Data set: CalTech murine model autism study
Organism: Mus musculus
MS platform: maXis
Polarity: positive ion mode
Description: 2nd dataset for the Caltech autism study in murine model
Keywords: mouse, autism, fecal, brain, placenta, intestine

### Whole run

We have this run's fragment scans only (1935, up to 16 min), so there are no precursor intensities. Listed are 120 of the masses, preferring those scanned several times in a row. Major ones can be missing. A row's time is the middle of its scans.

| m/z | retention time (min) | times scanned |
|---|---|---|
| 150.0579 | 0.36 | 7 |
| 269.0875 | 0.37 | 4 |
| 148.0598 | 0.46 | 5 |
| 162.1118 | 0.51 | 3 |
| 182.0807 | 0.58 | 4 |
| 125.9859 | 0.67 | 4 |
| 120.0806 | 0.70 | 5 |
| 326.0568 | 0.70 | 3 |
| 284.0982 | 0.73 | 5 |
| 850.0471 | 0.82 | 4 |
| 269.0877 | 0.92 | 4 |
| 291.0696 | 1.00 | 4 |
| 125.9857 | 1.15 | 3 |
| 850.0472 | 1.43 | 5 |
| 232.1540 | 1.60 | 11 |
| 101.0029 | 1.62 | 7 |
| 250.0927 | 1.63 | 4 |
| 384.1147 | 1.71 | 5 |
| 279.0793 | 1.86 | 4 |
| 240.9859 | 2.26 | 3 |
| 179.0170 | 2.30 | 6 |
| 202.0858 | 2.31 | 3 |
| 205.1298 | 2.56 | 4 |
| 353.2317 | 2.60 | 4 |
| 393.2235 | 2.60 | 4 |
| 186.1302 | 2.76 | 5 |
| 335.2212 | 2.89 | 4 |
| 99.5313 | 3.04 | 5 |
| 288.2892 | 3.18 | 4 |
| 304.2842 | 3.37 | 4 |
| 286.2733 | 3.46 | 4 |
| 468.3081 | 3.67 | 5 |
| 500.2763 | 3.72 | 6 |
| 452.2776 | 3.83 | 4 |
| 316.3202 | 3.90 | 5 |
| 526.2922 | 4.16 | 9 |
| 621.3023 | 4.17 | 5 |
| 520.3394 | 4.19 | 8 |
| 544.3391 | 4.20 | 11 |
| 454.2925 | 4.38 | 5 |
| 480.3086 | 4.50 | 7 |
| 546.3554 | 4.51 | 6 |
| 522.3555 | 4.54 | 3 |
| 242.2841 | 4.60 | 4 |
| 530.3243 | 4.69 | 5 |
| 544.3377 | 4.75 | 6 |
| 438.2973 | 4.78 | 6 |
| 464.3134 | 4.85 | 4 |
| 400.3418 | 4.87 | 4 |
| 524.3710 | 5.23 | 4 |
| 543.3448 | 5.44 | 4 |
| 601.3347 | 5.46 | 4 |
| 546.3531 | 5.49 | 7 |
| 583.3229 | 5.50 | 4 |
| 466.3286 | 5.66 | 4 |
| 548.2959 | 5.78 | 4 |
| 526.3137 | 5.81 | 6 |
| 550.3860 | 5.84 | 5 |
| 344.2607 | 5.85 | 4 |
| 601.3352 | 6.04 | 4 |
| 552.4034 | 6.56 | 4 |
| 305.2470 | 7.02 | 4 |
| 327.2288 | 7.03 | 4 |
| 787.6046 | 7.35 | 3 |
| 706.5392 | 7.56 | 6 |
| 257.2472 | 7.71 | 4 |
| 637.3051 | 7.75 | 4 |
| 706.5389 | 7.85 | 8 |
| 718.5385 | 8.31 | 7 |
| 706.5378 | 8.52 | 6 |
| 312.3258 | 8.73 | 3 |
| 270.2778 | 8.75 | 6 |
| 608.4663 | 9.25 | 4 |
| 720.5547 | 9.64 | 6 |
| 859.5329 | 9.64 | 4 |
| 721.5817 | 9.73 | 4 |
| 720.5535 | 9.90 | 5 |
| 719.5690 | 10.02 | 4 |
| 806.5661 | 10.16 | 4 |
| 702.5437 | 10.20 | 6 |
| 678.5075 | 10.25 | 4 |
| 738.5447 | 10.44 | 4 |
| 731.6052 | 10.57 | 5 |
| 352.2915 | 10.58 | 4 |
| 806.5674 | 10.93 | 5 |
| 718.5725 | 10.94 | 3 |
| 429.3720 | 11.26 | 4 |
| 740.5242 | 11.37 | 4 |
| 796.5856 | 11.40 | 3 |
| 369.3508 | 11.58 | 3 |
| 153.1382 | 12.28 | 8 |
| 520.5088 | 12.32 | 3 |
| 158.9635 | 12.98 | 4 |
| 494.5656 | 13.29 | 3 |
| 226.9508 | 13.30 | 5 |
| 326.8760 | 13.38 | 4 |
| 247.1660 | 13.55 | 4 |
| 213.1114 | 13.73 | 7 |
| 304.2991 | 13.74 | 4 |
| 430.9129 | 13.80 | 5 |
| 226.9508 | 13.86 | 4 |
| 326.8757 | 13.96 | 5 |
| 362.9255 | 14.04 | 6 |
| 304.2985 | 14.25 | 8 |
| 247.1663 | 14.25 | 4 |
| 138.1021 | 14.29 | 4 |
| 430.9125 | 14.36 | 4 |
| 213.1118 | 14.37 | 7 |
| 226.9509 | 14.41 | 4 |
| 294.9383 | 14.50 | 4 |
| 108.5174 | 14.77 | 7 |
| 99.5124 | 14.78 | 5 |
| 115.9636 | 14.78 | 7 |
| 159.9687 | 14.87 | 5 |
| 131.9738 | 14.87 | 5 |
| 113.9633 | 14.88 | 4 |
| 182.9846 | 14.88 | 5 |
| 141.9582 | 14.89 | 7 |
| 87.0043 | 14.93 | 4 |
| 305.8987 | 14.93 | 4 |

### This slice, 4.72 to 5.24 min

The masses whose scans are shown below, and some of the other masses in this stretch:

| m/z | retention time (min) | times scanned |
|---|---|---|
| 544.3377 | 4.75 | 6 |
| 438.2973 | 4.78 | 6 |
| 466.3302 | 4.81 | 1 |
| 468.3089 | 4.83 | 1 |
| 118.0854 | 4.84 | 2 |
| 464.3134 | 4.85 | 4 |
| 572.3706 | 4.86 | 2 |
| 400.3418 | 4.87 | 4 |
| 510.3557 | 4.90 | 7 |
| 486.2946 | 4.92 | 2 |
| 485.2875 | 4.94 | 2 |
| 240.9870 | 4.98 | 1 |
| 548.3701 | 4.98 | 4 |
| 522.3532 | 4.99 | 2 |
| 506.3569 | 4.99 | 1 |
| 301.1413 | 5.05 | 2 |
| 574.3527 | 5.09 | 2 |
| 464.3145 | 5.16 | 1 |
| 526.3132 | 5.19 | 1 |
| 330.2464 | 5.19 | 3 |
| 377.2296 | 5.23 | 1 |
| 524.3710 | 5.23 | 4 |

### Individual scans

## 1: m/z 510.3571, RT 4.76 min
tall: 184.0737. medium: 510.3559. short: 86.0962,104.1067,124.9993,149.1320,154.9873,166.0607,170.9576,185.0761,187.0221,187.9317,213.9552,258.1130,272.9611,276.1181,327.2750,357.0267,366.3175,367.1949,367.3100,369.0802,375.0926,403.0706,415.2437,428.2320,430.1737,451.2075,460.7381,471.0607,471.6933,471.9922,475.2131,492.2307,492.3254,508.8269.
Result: LPC 17:0, C25H52NO7P, [M+H]+; lysophosphatidylcholine by its class-specific fragments.
Peaks:
  510.3559: C25H53NO7P+ (precursor)
  184.0737: C5H15NO4P+
  124.9993: C2H6O4P+
  104.1067: C5H14NO+

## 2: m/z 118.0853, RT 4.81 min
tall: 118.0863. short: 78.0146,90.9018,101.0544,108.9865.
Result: Best ion formula, uncertain: C5H12NO2+.

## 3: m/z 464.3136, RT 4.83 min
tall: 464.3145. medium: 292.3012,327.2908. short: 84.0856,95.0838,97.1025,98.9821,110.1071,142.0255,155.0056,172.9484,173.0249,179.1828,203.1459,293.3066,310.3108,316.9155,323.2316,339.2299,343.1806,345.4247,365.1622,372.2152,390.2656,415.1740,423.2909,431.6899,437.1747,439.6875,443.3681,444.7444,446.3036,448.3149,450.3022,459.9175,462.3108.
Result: The ion is C23H47NO6P+. A better scan would help confirm this.

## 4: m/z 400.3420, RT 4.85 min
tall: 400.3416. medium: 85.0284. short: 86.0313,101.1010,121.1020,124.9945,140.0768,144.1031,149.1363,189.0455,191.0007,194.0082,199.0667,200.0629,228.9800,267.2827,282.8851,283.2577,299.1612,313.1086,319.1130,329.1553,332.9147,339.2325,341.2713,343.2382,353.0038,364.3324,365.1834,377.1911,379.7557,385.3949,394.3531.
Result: acylcarnitine; CAR 16:0; C23H45NO4; [M+H]+.
Peaks:
  400.3416: C23H46NO4+ (precursor)
  121.1020: C9H13+
  85.0284: C4H5O2+

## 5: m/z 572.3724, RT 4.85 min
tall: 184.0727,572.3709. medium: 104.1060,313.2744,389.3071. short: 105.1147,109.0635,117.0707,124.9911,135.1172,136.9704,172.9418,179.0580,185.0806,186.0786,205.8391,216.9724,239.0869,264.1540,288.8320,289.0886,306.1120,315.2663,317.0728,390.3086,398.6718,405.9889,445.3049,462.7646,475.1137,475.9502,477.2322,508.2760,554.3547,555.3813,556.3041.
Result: LPC 22:4, C30H54NO7P, [M+H]+; lysophosphatidylcholine by its class-specific fragments.
Peaks:
  572.3709: C30H55NO7P+ (precursor)
  445.3049: C24H46O5P+
  315.2663: C22H35O+
  313.2744: C19H37O3+
  239.0869: C19H11+
  185.0806: C9H13O4+
  184.0727: C5H15NO4P+
  135.1172: C10H15+
  117.0707: C9H9+
  109.0635: C7H9O+
  104.1060: C5H14NO+

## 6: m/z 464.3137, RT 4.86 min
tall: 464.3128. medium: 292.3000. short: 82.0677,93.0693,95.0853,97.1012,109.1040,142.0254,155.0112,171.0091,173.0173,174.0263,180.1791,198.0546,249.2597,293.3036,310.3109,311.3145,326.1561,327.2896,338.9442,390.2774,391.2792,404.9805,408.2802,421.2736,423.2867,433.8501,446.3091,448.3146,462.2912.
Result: C23H46NO6P, [M+H]+: LPE O-18:2 or an isomer (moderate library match).
Peaks:
  464.3128: C23H47NO6P+ (precursor)
  390.2774: C20H41NO4P+ (C3H6O2 lost)
  310.3109: C20H40NO+
  292.3000: C20H38N+
  155.0112: C3H8O5P+

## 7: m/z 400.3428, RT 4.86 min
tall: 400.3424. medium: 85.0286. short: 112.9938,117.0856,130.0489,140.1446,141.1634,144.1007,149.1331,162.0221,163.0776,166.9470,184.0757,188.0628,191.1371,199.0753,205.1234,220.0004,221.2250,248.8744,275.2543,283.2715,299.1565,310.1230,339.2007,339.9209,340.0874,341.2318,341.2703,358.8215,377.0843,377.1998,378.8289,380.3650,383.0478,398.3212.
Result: Lipid: CAR 16:0 (C23H45NO4, [M+H]+). The spectrum gives chain length, not branching or attachment site.
Peaks:
  400.3424: C23H46NO4+ (precursor)
  341.2703: C20H37O4+ (C3H9N lost)
  221.2250: C16H29+
  205.1234: C13H17O2+
  149.1331: C11H17+
  144.1007: C7H14NO2+
  141.1634: C10H21+
  130.0489: C5H8NO3+
  85.0286: C4H5O2+

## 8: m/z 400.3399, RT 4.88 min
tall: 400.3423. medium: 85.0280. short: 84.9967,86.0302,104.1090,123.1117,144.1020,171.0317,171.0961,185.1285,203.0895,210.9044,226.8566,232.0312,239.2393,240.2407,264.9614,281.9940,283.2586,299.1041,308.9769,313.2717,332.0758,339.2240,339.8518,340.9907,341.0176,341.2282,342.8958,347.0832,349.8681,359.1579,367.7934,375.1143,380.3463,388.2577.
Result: The ion is C23H46NO4+. Confidence 0.93.
Peaks:
  400.3423: C23H46NO4+ (precursor)
  313.2717: C19H37O3+ (C4H9NO lost)
  144.1020: C7H14NO2+
  85.0280: C4H5O2+

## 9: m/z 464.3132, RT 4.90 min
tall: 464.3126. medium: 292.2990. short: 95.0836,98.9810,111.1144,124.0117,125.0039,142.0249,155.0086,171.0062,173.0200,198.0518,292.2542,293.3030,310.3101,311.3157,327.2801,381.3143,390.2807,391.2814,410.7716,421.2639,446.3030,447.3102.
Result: C23H46NO6P, [M+H]+: LPE O-18:2 or an isomer (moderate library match). The chain is known only by its carbons and double bonds.
Peaks:
  464.3126: C23H47NO6P+ (precursor)
  446.3030: C23H45NO5P+ (H2O lost)
  310.3101: C20H40NO+
  292.2990: C20H38N+
  198.0518: C5H13NO5P+
  173.0200: C3H10O6P+

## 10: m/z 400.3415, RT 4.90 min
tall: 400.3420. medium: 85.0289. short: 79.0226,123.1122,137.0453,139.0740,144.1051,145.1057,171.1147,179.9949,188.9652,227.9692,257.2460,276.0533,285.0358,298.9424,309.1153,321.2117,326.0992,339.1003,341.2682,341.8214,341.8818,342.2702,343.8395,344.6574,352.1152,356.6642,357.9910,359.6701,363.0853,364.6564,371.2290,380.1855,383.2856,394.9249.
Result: The ion is C23H46NO4+. Confidence 1.00. Class: Fatty Acyls.
Peaks:
  400.3420: C23H46NO4+ (precursor)
  341.2682: C20H37O4+ (C3H9N lost)
  257.2460: C16H33O2+
  85.0289: C4H5O2+

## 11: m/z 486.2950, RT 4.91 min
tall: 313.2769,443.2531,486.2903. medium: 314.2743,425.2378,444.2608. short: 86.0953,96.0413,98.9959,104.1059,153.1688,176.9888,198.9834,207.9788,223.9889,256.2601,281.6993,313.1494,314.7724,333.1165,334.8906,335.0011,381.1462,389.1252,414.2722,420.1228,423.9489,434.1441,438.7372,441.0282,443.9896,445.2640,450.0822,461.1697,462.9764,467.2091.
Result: Appears at about the same time as scan 6, and together they fit one molecule, C23H46NO6P, as [M+H]+ there and [M+Na]+ here. From this scan alone: Low-mass fragments fit 104.1059 C5H14NO+, 86.0953 C5H12N+. No formula scored well. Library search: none.

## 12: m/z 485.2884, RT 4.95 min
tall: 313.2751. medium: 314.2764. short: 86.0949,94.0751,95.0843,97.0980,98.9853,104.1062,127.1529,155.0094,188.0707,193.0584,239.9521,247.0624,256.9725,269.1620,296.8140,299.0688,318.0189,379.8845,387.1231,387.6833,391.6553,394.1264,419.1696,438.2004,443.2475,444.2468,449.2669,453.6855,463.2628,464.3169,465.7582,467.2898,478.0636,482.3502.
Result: Probably LPG 16:0, C22H45O9P, as [M+H]+. Confidence 0.75.
Peaks:
  449.2669: C22H42O7P+ (2 H2O lost)
  313.2751: C19H37O3+
  98.9853: H4O4P+

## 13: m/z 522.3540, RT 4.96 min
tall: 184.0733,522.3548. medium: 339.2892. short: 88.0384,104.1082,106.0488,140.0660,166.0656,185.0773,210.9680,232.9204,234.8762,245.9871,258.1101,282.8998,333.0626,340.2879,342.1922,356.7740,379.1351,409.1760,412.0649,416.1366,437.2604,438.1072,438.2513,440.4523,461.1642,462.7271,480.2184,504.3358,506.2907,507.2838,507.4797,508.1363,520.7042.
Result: Fragments are those of a lysophosphatidylcholine. Mass fits LPC 18:1, C26H52NO7P, as [M+H]+. The chain is known only by its carbons and double bonds.
Peaks:
  522.3548: C26H53NO7P+ (precursor)
  339.2892: C21H39O3+
  184.0733: C5H15NO4P+
  166.0656: C12H8N+
  106.0488: C3H8NO3+
  88.0384: C3H6NO2+

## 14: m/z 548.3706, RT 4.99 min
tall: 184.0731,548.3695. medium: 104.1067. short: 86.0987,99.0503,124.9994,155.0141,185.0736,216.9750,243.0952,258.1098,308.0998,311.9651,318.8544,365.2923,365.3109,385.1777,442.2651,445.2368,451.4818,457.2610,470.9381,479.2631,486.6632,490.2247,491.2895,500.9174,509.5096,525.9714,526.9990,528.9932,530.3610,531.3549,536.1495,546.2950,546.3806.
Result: Level 3: LPC 20:2 | C28H54NO7P | [M+H]+. Double-bond position and branching are not determined.
Peaks:
  548.3695: C28H55NO7P+ (precursor)
  530.3610: C28H53NO6P+ (H2O lost)
  258.1098: C8H21NO6P+
  184.0731: C5H15NO4P+
  124.9994: C2H6O4P+
  104.1067: C5H14NO+

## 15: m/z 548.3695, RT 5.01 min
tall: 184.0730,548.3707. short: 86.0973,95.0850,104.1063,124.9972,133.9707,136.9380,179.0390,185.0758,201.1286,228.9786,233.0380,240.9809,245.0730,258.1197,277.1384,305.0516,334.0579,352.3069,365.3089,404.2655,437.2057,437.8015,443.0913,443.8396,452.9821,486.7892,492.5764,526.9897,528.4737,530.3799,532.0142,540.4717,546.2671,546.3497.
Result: LPC 20:2, C28H54NO7P, [M+H]+; lysophosphatidylcholine by its class-specific fragments.
Peaks:
  548.3707: C28H55NO7P+ (precursor)
  184.0730: C5H15NO4P+
  104.1063: C5H14NO+

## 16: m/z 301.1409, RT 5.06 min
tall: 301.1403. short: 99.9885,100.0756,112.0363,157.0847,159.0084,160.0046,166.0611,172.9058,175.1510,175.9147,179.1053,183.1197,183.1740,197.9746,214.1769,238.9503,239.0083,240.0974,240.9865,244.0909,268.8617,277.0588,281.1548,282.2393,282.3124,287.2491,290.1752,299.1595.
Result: The ion is C16H22NaO4+. Another ion of the same compound would help confirm this.

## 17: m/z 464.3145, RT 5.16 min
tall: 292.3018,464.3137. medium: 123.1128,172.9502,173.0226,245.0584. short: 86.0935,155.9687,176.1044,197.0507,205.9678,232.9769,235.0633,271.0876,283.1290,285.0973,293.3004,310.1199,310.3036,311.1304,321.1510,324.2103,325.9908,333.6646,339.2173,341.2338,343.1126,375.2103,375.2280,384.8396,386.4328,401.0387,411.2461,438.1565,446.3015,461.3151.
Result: The ion is C23H47NO6P+. A better scan would help confirm this.

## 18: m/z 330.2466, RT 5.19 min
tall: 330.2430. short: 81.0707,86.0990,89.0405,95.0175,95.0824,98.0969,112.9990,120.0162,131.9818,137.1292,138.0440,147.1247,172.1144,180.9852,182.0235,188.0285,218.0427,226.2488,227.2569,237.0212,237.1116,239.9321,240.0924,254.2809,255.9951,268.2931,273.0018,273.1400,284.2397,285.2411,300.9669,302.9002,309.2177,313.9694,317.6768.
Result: Best ion formula, uncertain: C18H36NO2S+. A better scan would help confirm this.

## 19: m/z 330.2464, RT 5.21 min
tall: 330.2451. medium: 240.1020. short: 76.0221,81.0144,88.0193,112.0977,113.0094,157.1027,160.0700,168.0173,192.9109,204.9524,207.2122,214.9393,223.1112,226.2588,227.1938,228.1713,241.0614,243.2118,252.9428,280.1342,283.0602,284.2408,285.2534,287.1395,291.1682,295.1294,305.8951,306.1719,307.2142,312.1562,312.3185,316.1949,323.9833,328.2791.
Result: Best ion formula, uncertain: C18H36NO2S+. A better scan would help confirm this.

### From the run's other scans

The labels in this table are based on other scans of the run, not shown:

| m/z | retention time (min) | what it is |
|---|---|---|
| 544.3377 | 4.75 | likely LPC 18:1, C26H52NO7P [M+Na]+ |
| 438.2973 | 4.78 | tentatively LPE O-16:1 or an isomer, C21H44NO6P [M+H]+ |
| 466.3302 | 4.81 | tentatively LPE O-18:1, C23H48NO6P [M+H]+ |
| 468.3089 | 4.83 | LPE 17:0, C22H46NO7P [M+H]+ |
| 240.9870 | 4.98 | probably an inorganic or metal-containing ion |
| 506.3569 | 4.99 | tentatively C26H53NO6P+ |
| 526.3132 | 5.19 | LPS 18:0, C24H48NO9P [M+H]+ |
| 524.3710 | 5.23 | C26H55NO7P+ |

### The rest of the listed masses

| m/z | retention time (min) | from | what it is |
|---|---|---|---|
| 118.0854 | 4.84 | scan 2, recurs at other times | tentatively C5H12NO2+ (perhaps background, or a peak's tail) |
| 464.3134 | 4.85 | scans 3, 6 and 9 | tentatively LPE O-18:2 or an isomer, C23H46NO6P [M+H]+ |
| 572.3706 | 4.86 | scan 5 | LPC 22:4, C30H54NO7P [M+H]+ |
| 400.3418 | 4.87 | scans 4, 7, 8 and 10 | CAR 16:0, C23H45NO4 [M+H]+ |
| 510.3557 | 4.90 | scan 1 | LPC 17:0, C25H52NO7P [M+H]+ |
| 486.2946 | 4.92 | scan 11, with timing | probably [M+Na]+ of the molecule that gives 464.3134 (tentatively LPE O-18:2 or an isomer) |
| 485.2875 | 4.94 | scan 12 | likely LPG 16:0, C22H45O9P [M+H]+ |
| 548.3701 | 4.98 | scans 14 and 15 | LPC 20:2, C28H54NO7P [M+H]+ |
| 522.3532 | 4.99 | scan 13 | LPC 18:1, C26H52NO7P [M+H]+ |
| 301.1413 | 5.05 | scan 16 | probably C16H22NaO4+ |
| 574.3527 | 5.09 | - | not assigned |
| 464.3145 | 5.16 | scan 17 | probably C23H47NO6P+ |
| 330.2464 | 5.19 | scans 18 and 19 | tentatively C18H36NO2S+ |
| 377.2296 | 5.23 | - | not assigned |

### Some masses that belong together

- At 4.85 min, 2 masses probably come from one molecule, tentatively LPE O-18:2 or an isomer (C23H46NO6P): 464.3134 [M+H]+ and 486.2946 [M+Na]+.